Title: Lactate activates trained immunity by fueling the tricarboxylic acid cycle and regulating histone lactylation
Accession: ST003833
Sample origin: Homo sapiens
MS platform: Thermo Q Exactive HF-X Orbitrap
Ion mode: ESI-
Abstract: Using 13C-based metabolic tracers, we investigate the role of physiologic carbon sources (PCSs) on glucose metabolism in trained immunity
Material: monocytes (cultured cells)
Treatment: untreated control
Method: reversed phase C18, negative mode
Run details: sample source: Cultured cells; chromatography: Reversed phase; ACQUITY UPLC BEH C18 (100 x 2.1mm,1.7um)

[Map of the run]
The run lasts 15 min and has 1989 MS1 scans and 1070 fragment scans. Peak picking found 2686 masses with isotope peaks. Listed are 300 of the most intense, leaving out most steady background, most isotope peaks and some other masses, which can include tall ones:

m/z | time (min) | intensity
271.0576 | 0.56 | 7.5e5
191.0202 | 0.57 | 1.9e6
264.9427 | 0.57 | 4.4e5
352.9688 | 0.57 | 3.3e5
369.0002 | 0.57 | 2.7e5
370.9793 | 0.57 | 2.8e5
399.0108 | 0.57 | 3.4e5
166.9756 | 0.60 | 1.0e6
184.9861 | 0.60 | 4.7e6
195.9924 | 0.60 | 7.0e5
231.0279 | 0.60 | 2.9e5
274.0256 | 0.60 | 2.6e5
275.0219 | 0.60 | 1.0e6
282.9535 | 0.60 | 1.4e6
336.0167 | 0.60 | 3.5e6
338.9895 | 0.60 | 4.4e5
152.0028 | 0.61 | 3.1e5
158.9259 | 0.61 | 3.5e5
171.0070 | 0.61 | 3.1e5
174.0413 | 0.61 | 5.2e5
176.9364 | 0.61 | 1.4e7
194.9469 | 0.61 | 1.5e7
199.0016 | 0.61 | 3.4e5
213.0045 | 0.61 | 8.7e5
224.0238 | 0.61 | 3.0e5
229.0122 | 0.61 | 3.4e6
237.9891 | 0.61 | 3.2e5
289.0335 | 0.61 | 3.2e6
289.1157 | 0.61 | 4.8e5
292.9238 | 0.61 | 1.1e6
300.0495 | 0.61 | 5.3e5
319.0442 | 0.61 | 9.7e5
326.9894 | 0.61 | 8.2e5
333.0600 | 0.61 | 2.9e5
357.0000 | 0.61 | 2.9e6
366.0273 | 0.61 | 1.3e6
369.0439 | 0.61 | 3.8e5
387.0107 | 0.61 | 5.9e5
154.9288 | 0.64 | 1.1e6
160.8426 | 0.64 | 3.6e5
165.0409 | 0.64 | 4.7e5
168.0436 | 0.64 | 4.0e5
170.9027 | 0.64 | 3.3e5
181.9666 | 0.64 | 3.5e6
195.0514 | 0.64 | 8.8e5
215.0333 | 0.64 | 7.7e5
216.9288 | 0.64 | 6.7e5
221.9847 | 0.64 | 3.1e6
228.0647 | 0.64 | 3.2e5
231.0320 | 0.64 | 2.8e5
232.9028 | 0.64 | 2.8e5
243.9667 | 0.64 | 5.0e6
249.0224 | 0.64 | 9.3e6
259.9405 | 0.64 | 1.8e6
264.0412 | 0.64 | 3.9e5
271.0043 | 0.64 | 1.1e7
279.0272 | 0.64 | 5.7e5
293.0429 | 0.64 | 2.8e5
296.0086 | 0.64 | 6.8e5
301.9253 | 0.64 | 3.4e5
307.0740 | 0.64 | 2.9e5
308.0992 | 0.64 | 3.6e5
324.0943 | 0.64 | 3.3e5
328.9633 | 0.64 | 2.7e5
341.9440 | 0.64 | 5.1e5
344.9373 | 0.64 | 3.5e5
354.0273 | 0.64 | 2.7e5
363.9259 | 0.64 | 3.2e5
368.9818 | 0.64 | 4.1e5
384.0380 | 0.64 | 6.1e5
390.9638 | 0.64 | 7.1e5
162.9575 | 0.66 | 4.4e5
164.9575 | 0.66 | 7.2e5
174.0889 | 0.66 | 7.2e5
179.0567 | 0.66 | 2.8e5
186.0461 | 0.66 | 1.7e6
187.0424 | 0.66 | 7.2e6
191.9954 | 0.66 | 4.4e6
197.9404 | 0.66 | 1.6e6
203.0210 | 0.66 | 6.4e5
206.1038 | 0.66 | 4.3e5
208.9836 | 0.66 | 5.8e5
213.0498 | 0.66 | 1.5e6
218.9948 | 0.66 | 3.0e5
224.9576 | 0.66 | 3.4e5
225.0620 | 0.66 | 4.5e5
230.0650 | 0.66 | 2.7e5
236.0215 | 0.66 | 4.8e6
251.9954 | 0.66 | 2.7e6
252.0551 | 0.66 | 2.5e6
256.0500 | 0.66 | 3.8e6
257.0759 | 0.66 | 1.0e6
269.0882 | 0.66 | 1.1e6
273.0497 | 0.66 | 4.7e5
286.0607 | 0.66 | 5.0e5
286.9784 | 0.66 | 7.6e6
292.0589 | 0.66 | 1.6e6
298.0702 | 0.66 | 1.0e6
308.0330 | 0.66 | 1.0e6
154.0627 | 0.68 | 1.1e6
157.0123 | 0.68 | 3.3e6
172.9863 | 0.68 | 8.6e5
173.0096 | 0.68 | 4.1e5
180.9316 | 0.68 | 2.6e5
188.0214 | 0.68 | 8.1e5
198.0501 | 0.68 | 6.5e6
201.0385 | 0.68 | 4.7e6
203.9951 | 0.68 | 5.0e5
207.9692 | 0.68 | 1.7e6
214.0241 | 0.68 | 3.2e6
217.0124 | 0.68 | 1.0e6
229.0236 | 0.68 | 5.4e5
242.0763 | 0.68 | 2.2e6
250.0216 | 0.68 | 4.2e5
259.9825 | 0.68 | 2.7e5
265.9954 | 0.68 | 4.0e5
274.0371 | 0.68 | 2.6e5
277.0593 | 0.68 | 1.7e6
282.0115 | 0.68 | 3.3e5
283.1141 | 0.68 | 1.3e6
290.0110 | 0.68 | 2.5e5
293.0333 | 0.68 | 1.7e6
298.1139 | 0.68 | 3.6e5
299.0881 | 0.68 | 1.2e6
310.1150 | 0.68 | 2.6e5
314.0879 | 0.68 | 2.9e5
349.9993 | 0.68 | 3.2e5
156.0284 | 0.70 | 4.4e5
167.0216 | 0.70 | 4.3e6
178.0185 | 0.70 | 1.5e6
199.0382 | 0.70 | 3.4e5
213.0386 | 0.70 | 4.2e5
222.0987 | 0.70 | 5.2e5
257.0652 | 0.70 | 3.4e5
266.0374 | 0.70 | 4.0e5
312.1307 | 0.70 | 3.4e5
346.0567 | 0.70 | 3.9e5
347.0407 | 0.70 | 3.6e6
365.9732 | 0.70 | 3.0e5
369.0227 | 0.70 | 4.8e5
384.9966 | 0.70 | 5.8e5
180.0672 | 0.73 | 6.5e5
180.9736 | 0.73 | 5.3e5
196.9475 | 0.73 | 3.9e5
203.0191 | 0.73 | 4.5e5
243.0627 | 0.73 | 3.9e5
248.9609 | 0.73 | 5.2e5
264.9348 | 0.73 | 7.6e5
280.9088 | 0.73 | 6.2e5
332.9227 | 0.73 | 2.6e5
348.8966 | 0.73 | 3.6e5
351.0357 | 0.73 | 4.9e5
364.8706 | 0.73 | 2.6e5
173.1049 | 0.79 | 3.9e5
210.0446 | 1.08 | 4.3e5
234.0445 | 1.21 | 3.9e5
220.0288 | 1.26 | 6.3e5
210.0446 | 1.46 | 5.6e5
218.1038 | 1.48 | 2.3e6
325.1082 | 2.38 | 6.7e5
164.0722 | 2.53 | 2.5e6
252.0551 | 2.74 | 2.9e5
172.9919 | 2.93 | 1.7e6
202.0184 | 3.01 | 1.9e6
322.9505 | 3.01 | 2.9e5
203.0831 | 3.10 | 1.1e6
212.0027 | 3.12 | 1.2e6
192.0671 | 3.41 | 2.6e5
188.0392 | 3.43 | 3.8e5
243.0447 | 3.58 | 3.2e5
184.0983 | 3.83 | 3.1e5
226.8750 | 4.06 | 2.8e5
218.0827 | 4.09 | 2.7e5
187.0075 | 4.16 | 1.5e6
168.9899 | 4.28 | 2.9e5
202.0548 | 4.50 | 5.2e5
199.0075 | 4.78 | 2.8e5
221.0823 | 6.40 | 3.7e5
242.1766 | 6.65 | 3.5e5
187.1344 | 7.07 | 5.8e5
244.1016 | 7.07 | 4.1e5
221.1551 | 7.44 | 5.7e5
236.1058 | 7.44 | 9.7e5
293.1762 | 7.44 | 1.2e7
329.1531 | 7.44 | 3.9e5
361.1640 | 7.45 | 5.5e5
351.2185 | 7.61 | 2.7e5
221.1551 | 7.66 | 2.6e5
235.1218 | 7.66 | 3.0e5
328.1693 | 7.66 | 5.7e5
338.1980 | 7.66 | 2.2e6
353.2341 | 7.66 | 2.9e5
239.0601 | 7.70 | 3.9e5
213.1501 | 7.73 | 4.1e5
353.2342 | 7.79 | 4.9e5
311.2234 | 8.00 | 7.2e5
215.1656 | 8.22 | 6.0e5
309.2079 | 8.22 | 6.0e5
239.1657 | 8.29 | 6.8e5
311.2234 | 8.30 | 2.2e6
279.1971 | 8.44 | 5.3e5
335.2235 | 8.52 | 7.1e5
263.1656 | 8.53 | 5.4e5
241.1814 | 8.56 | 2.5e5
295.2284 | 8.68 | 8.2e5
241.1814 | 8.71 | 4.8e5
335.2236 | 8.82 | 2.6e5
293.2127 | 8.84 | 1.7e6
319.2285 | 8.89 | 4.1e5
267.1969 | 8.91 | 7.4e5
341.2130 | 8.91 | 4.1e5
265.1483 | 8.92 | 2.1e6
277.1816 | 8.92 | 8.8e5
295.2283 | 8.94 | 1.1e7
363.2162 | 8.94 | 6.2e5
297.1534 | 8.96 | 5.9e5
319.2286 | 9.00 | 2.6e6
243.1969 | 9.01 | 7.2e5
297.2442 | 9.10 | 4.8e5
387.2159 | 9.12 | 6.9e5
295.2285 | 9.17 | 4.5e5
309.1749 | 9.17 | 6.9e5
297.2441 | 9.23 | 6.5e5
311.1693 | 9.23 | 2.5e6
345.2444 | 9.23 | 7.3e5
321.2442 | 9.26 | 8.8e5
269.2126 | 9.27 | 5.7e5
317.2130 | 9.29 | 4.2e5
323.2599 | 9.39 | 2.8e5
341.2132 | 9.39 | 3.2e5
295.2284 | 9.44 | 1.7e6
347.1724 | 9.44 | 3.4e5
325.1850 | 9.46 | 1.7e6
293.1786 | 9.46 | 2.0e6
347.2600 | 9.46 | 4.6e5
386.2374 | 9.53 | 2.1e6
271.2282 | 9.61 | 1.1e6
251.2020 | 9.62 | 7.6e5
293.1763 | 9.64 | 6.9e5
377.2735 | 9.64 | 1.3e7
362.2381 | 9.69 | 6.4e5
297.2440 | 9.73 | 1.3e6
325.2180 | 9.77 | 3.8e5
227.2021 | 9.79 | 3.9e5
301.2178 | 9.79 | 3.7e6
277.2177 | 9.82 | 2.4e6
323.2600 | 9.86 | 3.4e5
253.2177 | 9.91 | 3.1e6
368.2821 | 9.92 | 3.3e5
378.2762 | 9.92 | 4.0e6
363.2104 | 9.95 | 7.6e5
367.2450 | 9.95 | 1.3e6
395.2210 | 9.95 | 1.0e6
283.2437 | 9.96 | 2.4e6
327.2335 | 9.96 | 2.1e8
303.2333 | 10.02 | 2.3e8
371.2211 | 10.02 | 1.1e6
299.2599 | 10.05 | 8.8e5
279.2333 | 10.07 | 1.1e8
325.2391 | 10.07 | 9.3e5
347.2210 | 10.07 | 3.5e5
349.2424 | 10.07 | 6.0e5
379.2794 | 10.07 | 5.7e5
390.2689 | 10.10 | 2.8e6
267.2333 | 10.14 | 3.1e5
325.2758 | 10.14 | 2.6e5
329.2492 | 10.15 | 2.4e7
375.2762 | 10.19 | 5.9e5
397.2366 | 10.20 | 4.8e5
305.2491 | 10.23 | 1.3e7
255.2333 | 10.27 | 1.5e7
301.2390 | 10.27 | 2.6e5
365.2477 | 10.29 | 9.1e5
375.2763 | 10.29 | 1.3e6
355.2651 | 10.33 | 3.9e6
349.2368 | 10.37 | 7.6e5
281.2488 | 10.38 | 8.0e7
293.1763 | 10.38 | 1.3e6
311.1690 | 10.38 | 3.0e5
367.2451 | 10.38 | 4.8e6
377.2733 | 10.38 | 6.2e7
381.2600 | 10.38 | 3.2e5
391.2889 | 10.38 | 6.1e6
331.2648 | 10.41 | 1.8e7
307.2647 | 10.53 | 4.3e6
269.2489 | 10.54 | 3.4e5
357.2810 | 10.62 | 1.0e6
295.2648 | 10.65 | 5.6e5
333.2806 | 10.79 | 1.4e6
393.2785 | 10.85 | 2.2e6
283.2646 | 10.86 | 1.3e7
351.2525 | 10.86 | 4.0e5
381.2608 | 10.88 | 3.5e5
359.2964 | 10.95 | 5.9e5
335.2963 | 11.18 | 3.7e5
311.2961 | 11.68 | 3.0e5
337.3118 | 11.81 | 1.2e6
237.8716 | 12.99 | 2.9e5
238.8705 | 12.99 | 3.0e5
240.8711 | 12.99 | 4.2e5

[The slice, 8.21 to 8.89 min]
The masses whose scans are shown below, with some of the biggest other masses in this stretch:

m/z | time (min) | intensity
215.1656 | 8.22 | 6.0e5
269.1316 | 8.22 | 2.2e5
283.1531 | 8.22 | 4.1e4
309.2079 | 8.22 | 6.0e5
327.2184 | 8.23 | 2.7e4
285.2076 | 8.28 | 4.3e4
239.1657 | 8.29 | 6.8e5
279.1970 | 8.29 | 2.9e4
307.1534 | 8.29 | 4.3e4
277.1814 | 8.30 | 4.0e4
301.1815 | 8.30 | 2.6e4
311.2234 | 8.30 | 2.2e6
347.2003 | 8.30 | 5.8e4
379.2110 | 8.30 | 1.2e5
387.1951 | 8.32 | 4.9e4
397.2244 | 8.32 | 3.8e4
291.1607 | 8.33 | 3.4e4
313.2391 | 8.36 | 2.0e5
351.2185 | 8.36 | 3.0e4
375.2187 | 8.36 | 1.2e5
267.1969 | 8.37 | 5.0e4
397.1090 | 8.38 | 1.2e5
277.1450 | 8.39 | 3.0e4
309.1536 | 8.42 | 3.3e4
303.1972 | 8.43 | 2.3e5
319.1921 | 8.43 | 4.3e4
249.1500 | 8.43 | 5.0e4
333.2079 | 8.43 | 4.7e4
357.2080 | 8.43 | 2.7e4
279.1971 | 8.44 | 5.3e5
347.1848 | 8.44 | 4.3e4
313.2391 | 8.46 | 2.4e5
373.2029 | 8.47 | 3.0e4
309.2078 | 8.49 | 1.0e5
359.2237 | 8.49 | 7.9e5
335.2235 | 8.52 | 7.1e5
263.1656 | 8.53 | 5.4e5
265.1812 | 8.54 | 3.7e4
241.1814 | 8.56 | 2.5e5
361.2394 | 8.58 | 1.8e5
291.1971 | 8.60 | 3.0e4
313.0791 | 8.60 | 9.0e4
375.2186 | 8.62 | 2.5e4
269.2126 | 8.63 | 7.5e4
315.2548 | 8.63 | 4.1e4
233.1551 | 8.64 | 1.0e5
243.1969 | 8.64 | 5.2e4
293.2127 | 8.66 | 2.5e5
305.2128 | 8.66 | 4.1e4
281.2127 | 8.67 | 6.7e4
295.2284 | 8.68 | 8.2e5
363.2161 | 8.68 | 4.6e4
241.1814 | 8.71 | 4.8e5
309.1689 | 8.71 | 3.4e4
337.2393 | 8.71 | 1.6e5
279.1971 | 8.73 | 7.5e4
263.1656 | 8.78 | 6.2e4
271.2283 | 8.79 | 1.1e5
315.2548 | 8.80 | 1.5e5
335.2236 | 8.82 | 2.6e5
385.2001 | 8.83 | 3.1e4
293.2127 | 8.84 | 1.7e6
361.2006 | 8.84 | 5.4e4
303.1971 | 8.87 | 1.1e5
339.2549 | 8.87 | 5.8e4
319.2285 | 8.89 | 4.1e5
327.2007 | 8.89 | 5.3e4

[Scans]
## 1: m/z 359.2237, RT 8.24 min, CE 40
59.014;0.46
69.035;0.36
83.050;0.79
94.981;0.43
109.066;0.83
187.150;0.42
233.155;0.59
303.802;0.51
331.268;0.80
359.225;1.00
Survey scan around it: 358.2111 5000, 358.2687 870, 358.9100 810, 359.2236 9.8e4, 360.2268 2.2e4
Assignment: The ion is C22H31O4-. Estimated probability 0.93.
Annotated peaks:
  59.014: C2H3O2-
  69.035: C4H5O-
  83.050: C5H7O-
  109.066: C7H9O-
  187.150: C14H19-
  233.155: C15H21O2-
  359.225: precursor

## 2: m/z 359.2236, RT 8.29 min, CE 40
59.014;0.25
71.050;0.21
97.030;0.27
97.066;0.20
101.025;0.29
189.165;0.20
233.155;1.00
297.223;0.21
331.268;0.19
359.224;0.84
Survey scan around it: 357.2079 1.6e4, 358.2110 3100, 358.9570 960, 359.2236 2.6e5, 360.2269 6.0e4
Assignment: Ion C22H31O4-, likely [M-H]- of C22H32O4; structure open. Estimated probability 0.97.
Annotated peaks:
  59.014: C2H3O2-
  71.050: C4H7O-
  97.030: C5H5O2-
  97.066: C6H9O-
  101.025: C4H5O3-
  189.165: C14H21-
  233.155: C15H21O2-
  297.223: C21H29O- loss of CH2O3
  359.224: precursor

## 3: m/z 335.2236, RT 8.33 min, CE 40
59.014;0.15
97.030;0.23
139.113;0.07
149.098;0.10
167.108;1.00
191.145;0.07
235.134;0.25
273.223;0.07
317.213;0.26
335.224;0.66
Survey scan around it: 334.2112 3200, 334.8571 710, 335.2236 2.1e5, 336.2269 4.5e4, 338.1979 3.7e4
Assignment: The ion is C20H31O4-. Estimated probability 1.00. Likely class: Fatty Acyls.
Annotated peaks:
  59.014: C2H3O2-
  97.030: C5H5O2-
  139.113: C9H15O-
  149.098: C10H13O-
  167.108: C10H15O2-
  191.145: C13H19O-
  235.134: C14H19O3-
  273.223: C19H29O- loss of CH2O3
  317.213: C20H29O3- loss of H2O
  335.224: precursor

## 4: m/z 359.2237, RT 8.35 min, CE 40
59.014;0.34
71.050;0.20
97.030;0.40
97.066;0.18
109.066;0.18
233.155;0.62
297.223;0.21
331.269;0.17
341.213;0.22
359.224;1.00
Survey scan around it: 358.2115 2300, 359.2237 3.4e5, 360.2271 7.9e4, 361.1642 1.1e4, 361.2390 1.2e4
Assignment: Ion C22H31O4-, likely [M-H]- of C22H32O4; structure open. Estimated probability 0.97.
Annotated peaks:
  59.014: C2H3O2-
  71.050: C4H7O-
  97.030: C5H5O2-
  97.066: C6H9O-
  109.066: C7H9O-
  233.155: C15H21O2-
  297.223: C21H29O- loss of CH2O3
  341.213: C22H29O3- loss of H2O
  359.224: precursor

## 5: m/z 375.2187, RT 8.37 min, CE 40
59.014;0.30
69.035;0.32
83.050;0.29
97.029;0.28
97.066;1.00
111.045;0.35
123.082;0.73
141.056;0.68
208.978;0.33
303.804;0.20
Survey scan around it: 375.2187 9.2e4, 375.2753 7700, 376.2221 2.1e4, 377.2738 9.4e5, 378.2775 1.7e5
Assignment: Ion C22H31O5-, likely [M-H]- of C22H32O5; structure open. Estimated probability 0.80.
Annotated peaks:
  59.014: C2H3O2-
  69.035: C4H5O-
  83.050: C5H7O-
  97.029: C5H5O2-
  97.066: C6H9O-
  111.045: C6H7O2-
  123.082: C8H11O-
  141.056: C7H9O3-

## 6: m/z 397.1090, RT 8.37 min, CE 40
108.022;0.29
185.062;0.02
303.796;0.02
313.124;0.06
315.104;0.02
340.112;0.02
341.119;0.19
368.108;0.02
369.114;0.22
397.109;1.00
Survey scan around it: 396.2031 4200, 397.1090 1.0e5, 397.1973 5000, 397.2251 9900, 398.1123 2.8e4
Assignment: Ion C25H17O5-, likely [M-H]- of C25H18O5; structure open. Estimated probability 0.78.
Structure candidates for C25H18O5 [M-H]-, most likely first:
  0.25 bis[4-(4-hydroxyphenoxy)phenyl]methanone, O=C(c1ccc(Oc2ccc(O)cc2)cc1)c1ccc(Oc2ccc(O)cc2)cc1
  0.75 something else
Annotated peaks:
  108.022: C6H4O2-•
  185.062: C12H9O2-
  313.124: C22H17O2- loss of C3O3
  315.104: C21H15O3- loss of C4H2O2
  341.119: C23H17O3- loss of C2O2
  369.114: C24H17O4- loss of CO
  397.109: precursor

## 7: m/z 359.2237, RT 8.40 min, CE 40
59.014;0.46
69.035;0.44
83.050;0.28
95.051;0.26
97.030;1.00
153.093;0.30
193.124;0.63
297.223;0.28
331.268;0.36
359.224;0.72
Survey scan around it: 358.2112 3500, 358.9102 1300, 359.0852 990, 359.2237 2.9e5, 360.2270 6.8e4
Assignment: Tentatively the lipid FA 22:6;O2 (C22H32O4, [M-H]-). Estimated probability 0.65.
Annotated peaks:
  59.014: C2H3O2-
  69.035: C4H5O-
  83.050: C5H7O-
  95.051: C6H7O-
  97.030: C5H5O2-
  153.093: C9H13O2-
  193.124: C12H17O2-
  297.223: C21H29O- loss of CH2O3
  359.224: precursor

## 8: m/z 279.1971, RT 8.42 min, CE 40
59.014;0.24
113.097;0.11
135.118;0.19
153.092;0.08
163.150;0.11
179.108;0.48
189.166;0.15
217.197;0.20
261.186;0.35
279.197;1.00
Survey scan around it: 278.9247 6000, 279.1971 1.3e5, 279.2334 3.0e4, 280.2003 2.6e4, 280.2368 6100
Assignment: C17H28O3, seen as [M-H]-: FA 17:3;O. Class: fatty acid.
Annotated peaks:
  59.014: C2H3O2-
  113.097: C7H13O-
  135.118: C10H15-
  163.150: C12H19-
  179.108: C11H15O2-
  189.166: C14H21- loss of C3H6O3
  217.197: C16H25- loss of CH2O3
  261.186: C17H25O2- loss of H2O
  279.197: precursor

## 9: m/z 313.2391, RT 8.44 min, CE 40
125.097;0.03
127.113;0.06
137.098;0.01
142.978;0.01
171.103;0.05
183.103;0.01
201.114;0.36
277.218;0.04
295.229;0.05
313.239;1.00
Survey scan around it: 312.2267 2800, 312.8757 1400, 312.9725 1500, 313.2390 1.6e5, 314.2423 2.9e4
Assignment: C18H34O4, seen as [M-H]-: FA 18:1;O2. Compound class: fatty acid.
Annotated peaks:
  125.097: C8H13O-
  127.113: C8H15O-
  171.103: C9H15O3-
  183.103: C10H15O3-
  201.114: C10H17O4-
  277.218: C18H29O2- loss of 2 H2O
  295.229: C18H31O3- loss of H2O
  313.239: precursor

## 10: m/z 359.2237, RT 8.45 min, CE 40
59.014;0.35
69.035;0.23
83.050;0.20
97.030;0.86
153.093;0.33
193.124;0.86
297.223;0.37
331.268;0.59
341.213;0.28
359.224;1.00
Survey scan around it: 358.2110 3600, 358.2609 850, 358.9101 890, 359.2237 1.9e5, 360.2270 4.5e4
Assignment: Tentatively the lipid FA 22:6;O2 (C22H32O4, [M-H]-). Estimated probability 0.64.
Annotated peaks:
  59.014: C2H3O2-
  69.035: C4H5O-
  83.050: C5H7O-
  97.030: C5H5O2-
  153.093: C9H13O2-
  193.124: C12H17O2-
  297.223: C21H29O- loss of CH2O3
  341.213: C22H29O3- loss of H2O
  359.224: precursor

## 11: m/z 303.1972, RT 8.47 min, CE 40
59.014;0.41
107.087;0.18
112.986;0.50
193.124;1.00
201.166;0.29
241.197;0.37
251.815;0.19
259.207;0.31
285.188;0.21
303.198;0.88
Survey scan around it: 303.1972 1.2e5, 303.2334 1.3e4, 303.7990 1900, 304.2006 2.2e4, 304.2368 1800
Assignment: Tentatively the lipid FA 19:5;O (C19H28O3, [M-H]-). A better scan would help confirm this. Estimated probability 0.57.
Annotated peaks:
  59.014: C2H3O2-
  107.087: C8H11-
  193.124: C12H17O2-
  201.166: C15H21-
  241.197: C18H25- loss of CH2O3
  259.207: C18H27O- loss of CO2
  285.188: C19H25O2- loss of H2O
  303.198: precursor

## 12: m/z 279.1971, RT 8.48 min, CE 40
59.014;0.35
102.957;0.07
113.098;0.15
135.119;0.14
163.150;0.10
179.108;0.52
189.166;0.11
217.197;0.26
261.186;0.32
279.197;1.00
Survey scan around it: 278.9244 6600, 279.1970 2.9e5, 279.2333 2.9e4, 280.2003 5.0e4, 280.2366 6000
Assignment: Lipid FA 17:3;O (C17H28O3, [M-H]-), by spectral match. (fatty acid).
Annotated peaks:
  59.014: C2H3O2-
  113.098: C7H13O-
  135.119: C10H15-
  163.150: C12H19-
  179.108: C11H15O2-
  189.166: C14H21- loss of C3H6O3
  217.197: C16H25- loss of CH2O3
  261.186: C17H25O2- loss of H2O
  279.197: precursor

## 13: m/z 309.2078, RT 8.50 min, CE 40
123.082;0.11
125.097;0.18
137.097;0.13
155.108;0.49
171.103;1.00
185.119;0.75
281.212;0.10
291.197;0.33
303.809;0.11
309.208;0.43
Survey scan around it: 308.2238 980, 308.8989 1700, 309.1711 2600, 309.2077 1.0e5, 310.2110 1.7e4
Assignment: The ion is C18H29O4-. Estimated probability 1.00.
Annotated peaks:
  123.082: C8H11O-
  125.097: C8H13O-
  137.097: C9H13O-
  155.108: C9H15O2-
  171.103: C9H15O3-
  185.119: C10H17O3-
  291.197: C18H27O3- loss of H2O
  309.208: precursor

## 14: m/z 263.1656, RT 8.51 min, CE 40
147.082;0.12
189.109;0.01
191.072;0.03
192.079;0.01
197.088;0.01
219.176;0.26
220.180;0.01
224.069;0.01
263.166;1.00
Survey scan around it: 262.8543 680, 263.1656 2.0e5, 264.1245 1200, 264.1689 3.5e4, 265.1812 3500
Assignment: Ion C16H23O3-, likely [M-H]- of C16H24O3; structure open. Estimated probability 0.99. Likely class: Benzene and substituted derivatives.
Structure candidates for C16H24O3 [M-H]-, most likely first:
  0.13 Cc1cc(C(C)(C)CC(C)(C)C)cc(C(=O)O)c1O
  0.87 something else
Annotated peaks:
  147.082: C10H11O-
  191.072: C11H11O3- loss of C5H12
  219.176: C15H23O- loss of CO2
  263.166: precursor

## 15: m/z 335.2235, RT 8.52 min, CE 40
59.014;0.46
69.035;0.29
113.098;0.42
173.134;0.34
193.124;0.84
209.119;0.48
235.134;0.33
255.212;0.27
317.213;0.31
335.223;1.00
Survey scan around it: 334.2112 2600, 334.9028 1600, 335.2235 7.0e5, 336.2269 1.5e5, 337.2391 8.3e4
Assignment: The ion is C20H31O4-. Estimated probability 1.00. Likely class: Fatty Acyls.
Annotated peaks:
  59.014: C2H3O2-
  69.035: C4H5O-
  113.098: C7H13O-
  173.134: C13H17-
  193.124: C12H17O2-
  209.119: C12H17O3-
  235.134: C14H19O3-
  255.212: C19H27- loss of CH4O4
  317.213: C20H29O3- loss of H2O
  335.223: precursor

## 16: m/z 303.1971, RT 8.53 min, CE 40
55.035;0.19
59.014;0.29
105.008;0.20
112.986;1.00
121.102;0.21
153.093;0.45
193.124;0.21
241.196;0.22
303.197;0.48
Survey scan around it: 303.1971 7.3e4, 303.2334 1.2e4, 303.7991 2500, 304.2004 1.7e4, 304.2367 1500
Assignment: Tentative composition C19H27O3-. Estimated probability 0.68.
Annotated peaks:
  59.014: C2H3O2-
  121.102: C9H13-
  153.093: C9H13O2-
  193.124: C12H17O2-
  241.196: C18H25- loss of CH2O3
  303.197: precursor

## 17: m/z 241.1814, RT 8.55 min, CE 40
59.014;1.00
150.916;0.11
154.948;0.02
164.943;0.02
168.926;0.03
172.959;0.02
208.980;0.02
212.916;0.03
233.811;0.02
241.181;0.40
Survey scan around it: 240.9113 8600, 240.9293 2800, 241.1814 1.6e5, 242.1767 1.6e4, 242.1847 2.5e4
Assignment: Candidate ion formulas, none certain: C14H25O3-, score 0.55. Top candidate: [M-H]- of C14H26O3. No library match.

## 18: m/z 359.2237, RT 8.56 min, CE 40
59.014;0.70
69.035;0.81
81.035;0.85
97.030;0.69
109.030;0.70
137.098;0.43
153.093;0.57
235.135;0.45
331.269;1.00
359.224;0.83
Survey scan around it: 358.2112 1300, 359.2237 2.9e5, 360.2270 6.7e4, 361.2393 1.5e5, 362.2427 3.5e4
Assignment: The ion is C22H31O4-. Estimated probability 1.00.
Annotated peaks:
  59.014: C2H3O2-
  69.035: C4H5O-
  81.035: C5H5O-
  97.030: C5H5O2-
  109.030: C6H5O2-
  137.098: C9H13O-
  153.093: C9H13O2-
  235.135: C14H19O3-
  359.224: precursor

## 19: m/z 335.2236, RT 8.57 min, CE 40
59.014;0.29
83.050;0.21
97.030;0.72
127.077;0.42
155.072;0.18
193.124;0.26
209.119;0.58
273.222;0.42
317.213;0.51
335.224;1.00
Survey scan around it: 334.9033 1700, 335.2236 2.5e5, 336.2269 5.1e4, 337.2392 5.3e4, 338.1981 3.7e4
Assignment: The ion is C20H31O4-. Estimated probability 1.00. Likely class: Fatty Acyls.
Annotated peaks:
  59.014: C2H3O2-
  83.050: C5H7O-
  97.030: C5H5O2-
  127.077: C7H11O2-
  155.072: C8H11O3-
  193.124: C12H17O2-
  209.119: C12H17O3-
  273.222: C19H29O- loss of CH2O3
  317.213: C20H29O3- loss of H2O
  335.224: precursor

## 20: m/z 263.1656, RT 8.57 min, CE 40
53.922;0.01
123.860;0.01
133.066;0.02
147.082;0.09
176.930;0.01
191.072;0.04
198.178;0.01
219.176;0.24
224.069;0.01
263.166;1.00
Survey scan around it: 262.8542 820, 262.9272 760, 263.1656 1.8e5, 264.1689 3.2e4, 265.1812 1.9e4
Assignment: Ion C16H23O3-, likely [M-H]- of C16H24O3; structure open. Estimated probability 0.99. Likely class: Benzene and substituted derivatives.
Structure candidates for C16H24O3 [M-H]-, most likely first:
  0.13 Cc1cc(C(C)(C)CC(C)(C)C)cc(C(=O)O)c1O
  0.87 something else
Annotated peaks:
  133.066: C9H9O-
  147.082: C10H11O-
  191.072: C11H11O3- loss of C5H12
  219.176: C15H23O- loss of CO2
  263.166: precursor

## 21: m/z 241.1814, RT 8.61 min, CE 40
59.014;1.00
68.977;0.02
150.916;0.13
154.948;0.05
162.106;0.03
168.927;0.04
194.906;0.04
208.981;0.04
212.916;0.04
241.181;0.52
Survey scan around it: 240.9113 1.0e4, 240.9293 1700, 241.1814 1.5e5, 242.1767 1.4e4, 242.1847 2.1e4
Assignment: Ion C14H25O3-, likely [M-H]- of C14H26O3; structure open. Estimated probability 0.98.
Annotated peaks:
  59.014: C2H3O2-
  241.181: precursor

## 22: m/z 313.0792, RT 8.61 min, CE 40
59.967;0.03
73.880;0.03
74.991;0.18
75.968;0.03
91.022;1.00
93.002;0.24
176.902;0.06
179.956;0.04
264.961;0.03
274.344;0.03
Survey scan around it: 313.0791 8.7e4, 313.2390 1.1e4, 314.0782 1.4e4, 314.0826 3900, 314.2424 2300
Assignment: Candidate ion formulas, none certain: C11H21O6S2-, score 0.87. Top candidate: [M-H]- of C11H22O6S2. If C11H21O6S2-: assigned product ions: 93.002 C2H5O2S-, 91.022 C3H7OS-, 74.991 C2H3OS-. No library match.

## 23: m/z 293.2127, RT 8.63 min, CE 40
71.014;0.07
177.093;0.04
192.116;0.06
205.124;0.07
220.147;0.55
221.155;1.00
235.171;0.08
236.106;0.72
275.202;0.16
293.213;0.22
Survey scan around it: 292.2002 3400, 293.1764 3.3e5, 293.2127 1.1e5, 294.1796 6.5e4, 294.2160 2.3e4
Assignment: Ion C18H29O3-, likely [M-H]- of C18H30O3; structure open. Estimated probability 0.97.
Annotated peaks:
  71.014: C3H3O2-
  205.124: C13H17O2- loss of C5H12O
  220.147: C14H20O2-•
  221.155: C14H21O2- loss of C4H8O
  235.171: C15H23O2- loss of C3H6O
  275.202: C18H27O2- loss of H2O
  293.213: precursor

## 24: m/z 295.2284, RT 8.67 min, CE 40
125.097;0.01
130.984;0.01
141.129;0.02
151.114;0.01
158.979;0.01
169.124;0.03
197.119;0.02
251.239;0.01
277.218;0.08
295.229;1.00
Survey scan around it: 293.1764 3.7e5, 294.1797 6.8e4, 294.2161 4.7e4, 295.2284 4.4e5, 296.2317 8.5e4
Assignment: Likely the lipid FA 18:2;O (C18H32O3, [M-H]-). Estimated probability 0.71.
Annotated peaks:
  125.097: C8H13O-
  141.129: C9H17O-
  151.114: C10H15O-
  169.124: C10H17O2-
  197.119: C11H17O3- loss of C7H14
  251.239: C17H31O- loss of CO2
  277.218: C18H29O2- loss of H2O
  295.229: precursor

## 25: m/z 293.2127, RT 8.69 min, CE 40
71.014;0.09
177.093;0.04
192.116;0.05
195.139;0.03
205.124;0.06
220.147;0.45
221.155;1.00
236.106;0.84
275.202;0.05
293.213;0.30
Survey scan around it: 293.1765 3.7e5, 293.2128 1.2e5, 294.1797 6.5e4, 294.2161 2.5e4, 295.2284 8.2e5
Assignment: Ion C18H29O3-, likely [M-H]- of C18H30O3; structure open. Estimated probability 0.97.
Annotated peaks:
  71.014: C3H3O2-
  205.124: C13H17O2- loss of C5H12O
  220.147: C14H20O2-•
  221.155: C14H21O2- loss of C4H8O
  275.202: C18H27O2- loss of H2O
  293.213: precursor

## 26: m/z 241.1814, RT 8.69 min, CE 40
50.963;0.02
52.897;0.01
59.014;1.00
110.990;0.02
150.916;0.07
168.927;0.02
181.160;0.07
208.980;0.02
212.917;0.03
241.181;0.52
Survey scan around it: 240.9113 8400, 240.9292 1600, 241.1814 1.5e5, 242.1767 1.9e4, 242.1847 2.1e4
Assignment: Ion C14H25O3-, likely [M-H]- of C14H26O3; structure open. Estimated probability 0.99.
Annotated peaks:
  59.014: C2H3O2-
  181.160: C12H21O- loss of C2H4O2
  241.181: precursor

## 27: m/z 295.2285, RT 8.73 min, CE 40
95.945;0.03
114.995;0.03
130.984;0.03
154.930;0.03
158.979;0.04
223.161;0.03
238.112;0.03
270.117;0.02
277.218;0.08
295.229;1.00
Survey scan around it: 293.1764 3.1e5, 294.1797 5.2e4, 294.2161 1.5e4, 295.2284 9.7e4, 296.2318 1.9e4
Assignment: Ion C18H31O3-, likely [M-H]- of C18H32O3; structure open.

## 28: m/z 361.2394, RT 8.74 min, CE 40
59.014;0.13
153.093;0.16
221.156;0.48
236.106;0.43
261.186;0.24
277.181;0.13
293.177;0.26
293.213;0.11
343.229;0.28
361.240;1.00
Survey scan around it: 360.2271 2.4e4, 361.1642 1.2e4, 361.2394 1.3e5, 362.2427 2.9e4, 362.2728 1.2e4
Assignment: Ion C22H33O4-, likely [M-H]- of C22H34O4; structure open. Estimated probability 0.97.
Annotated peaks:
  59.014: C2H3O2-
  153.093: C9H13O2-
  221.156: C14H21O2-
  236.106: C13H16O4-•
  261.186: C17H25O2-
  277.181: C17H25O3- loss of C5H8O
  293.177: C17H25O4- loss of C5H8
  293.213: C18H29O3- loss of C4H4O
  343.229: C22H31O3- loss of H2O
  361.240: precursor

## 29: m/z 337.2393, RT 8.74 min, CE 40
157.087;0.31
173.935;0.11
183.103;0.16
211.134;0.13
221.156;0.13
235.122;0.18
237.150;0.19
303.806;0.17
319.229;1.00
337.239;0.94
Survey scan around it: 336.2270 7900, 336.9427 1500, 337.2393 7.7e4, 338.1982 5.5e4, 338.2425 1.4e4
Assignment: Tentatively 11-Deoxy-PGE1, CCCCCC(O)C=CC1CCC(=O)C1CCCCCCC(=O)O (C20H34O4, [M-H]-). Estimated probability 0.60.
Structure candidates for C20H34O4 [M-H]-, most likely first:
  0.60 11-Deoxy-PGE1, CCCCCC(O)C=CC1CCC(=O)C1CCCCCCC(=O)O
  0.40 something else
Annotated peaks:
  157.087: C8H13O3-
  183.103: C10H15O3-
  211.134: C12H19O3-
  221.156: C14H21O2-
  237.150: C14H21O3-
  319.229: C20H31O3- loss of H2O
  337.239: precursor

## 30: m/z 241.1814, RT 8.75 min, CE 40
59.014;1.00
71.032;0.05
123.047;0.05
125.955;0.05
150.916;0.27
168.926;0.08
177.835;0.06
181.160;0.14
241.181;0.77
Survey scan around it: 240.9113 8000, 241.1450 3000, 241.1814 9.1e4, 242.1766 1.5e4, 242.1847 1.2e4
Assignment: The ion is C14H25O3-. Estimated probability 1.00.
Annotated peaks:
  59.014: C2H3O2-
  181.160: C12H21O- loss of C2H4O2
  241.181: precursor

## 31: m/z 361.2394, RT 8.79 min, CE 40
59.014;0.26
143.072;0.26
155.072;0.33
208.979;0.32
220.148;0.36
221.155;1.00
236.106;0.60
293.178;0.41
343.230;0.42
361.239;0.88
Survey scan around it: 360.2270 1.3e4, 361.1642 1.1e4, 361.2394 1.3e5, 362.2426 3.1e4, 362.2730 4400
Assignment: Ion C22H33O4-, likely [M-H]- of C22H34O4; structure open. Estimated probability 0.95.
Annotated peaks:
  59.014: C2H3O2-
  143.072: C7H11O3-
  155.072: C8H11O3-
  220.148: C14H20O2-•
  221.155: C14H21O2-
  236.106: C13H16O4-•
  361.239: precursor

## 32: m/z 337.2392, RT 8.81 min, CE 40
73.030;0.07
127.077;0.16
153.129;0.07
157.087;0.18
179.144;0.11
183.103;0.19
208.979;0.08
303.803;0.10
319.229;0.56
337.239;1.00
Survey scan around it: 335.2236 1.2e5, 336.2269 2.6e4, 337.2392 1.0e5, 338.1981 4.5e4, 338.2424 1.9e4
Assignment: Ion C20H33O4-, likely [M-H]- of C20H34O4; structure open. Estimated probability 0.79.
Annotated peaks:
  73.030: C3H5O2-
  127.077: C7H11O2-
  153.129: C10H17O-
  157.087: C8H13O3-
  179.144: C12H19O-
  183.103: C10H15O3-
  319.229: C20H31O3- loss of H2O
  337.239: precursor

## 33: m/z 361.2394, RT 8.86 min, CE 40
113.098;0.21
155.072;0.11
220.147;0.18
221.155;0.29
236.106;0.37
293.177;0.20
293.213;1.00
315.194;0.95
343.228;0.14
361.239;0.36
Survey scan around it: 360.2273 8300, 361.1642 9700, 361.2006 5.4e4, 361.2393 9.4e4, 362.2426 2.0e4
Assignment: Tentatively the lipid FA 22:5;O2 (C22H34O4, [M-H]-). Estimated probability 0.55.
Annotated peaks:
  113.098: C7H13O-
  155.072: C8H11O3-
  220.147: C14H20O2-•
  221.155: C14H21O2-
  236.106: C13H16O4-•
  293.177: C17H25O4- loss of C5H8
  293.213: C18H29O3- loss of C4H4O
  343.228: C22H31O3- loss of H2O
  361.239: precursor

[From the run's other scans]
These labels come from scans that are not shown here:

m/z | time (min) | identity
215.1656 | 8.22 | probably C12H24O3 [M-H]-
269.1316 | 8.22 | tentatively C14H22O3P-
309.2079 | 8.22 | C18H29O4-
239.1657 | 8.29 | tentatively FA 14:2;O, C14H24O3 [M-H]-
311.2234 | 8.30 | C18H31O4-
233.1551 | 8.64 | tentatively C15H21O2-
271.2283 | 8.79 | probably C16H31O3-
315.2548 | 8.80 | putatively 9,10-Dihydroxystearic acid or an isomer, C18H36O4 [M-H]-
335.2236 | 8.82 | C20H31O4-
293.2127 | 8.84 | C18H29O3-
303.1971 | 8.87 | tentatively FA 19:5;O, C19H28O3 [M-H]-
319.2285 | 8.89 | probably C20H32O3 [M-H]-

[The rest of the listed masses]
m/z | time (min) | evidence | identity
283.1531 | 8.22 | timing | probably [M-H+HCOONa]- of the molecule that gives 215.1656 (C12H24O3)
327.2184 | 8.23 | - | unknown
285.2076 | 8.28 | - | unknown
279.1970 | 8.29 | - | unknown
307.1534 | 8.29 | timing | probably [M-H+HCOONa]- of the molecule that gives 239.1657 (tentatively FA 14:2;O)
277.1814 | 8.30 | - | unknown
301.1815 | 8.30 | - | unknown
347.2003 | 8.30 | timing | probably [M+Cl]- of the molecule that gives 311.2234 (C18H32O4)
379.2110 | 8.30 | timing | probably [M-H+HCOONa]- of the molecule that gives 311.2234 (C18H32O4)
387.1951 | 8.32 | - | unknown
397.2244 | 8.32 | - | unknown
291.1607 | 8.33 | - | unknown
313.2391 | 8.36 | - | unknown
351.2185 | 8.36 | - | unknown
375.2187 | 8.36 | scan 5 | probably C22H32O5 [M-H]-
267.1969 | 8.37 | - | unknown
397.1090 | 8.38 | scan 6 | probably C25H18O5 [M-H]-
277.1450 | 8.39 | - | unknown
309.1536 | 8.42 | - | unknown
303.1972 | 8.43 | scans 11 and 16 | tentatively FA 19:5;O, C19H28O3 [M-H]-
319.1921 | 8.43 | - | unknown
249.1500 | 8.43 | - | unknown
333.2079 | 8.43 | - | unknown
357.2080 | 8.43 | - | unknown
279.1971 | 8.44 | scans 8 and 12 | putatively FA 17:3;O, C17H28O3 [M-H]-
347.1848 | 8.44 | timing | probably [M-H+HCOONa]- of the molecule that gives 279.1971 (putatively FA 17:3;O)
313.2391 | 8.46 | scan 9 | putatively FA 18:1;O2, C18H34O4 [M-H]-
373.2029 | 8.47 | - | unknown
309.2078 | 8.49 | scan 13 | C18H29O4-
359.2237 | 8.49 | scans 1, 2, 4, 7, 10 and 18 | tentatively FA 22:6;O2, C22H32O4 [M-H]-
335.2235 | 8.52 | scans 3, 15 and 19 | C20H31O4-
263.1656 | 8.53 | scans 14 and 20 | probably C16H24O3 [M-H]-
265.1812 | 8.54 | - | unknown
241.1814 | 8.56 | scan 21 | probably C14H26O3 [M-H]-
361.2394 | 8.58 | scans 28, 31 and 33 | tentatively FA 22:5;O2, C22H34O4 [M-H]-
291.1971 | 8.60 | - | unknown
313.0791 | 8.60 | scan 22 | unknown
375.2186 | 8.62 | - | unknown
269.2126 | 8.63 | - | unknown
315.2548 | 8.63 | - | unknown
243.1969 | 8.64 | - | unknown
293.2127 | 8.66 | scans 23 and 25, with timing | C18H29O3-, probably an in-source fragment of the molecule that gives 361.2394 (tentatively FA 22:5;O2)
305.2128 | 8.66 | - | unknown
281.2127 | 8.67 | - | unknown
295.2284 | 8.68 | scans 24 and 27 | likely FA 18:2;O, C18H32O3 [M-H]-
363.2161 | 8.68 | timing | probably [M-H+HCOONa]- of the molecule that gives 295.2284 (likely FA 18:2;O)
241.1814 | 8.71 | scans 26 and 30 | probably C14H26O3 [M-H]-
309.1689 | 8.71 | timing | probably [M-H+HCOONa]- of the molecule that gives 241.1814 (C14H26O3)
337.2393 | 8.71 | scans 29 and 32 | tentatively 11-Deoxy-PGE1, C20H34O4 [M-H]-
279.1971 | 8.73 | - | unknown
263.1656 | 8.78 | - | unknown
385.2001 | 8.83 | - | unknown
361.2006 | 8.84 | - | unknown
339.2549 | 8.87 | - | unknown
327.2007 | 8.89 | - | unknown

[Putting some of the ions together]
- At 8.22 min, 2 masses probably come from one molecule, C12H24O3: 215.1656 [M-H]- and 283.1531 [M-H+HCOONa]-.
- At 8.29 min, 2 masses probably come from one molecule, tentatively FA 14:2;O (C14H24O3): 239.1657 [M-H]- and 307.1534 [M-H+HCOONa]-.
- At 8.30 min, 3 masses probably come from one molecule, C18H32O4: 311.2234 [M-H]-, 347.2003 [M+Cl]- and 379.2110 [M-H+HCOONa]-.
- At 8.44 min, 2 masses probably come from one molecule, putatively FA 17:3;O (C17H28O3): 279.1971 [M-H]- and 347.1848 [M-H+HCOONa]-.
- At 8.58 min, 2 masses probably come from one molecule, tentatively FA 22:5;O2 (C22H34O4): 361.2394 [M-H]- and 293.2127 fragment.
- At 8.68 min, 2 masses probably come from one molecule, likely FA 18:2;O (C18H32O3): 295.2284 [M-H]- and 363.2161 [M-H+HCOONa]-.
- At 8.71 min, 2 masses probably come from one molecule, C14H26O3: 241.1814 [M-H]- and 309.1689 [M-H+HCOONa]-.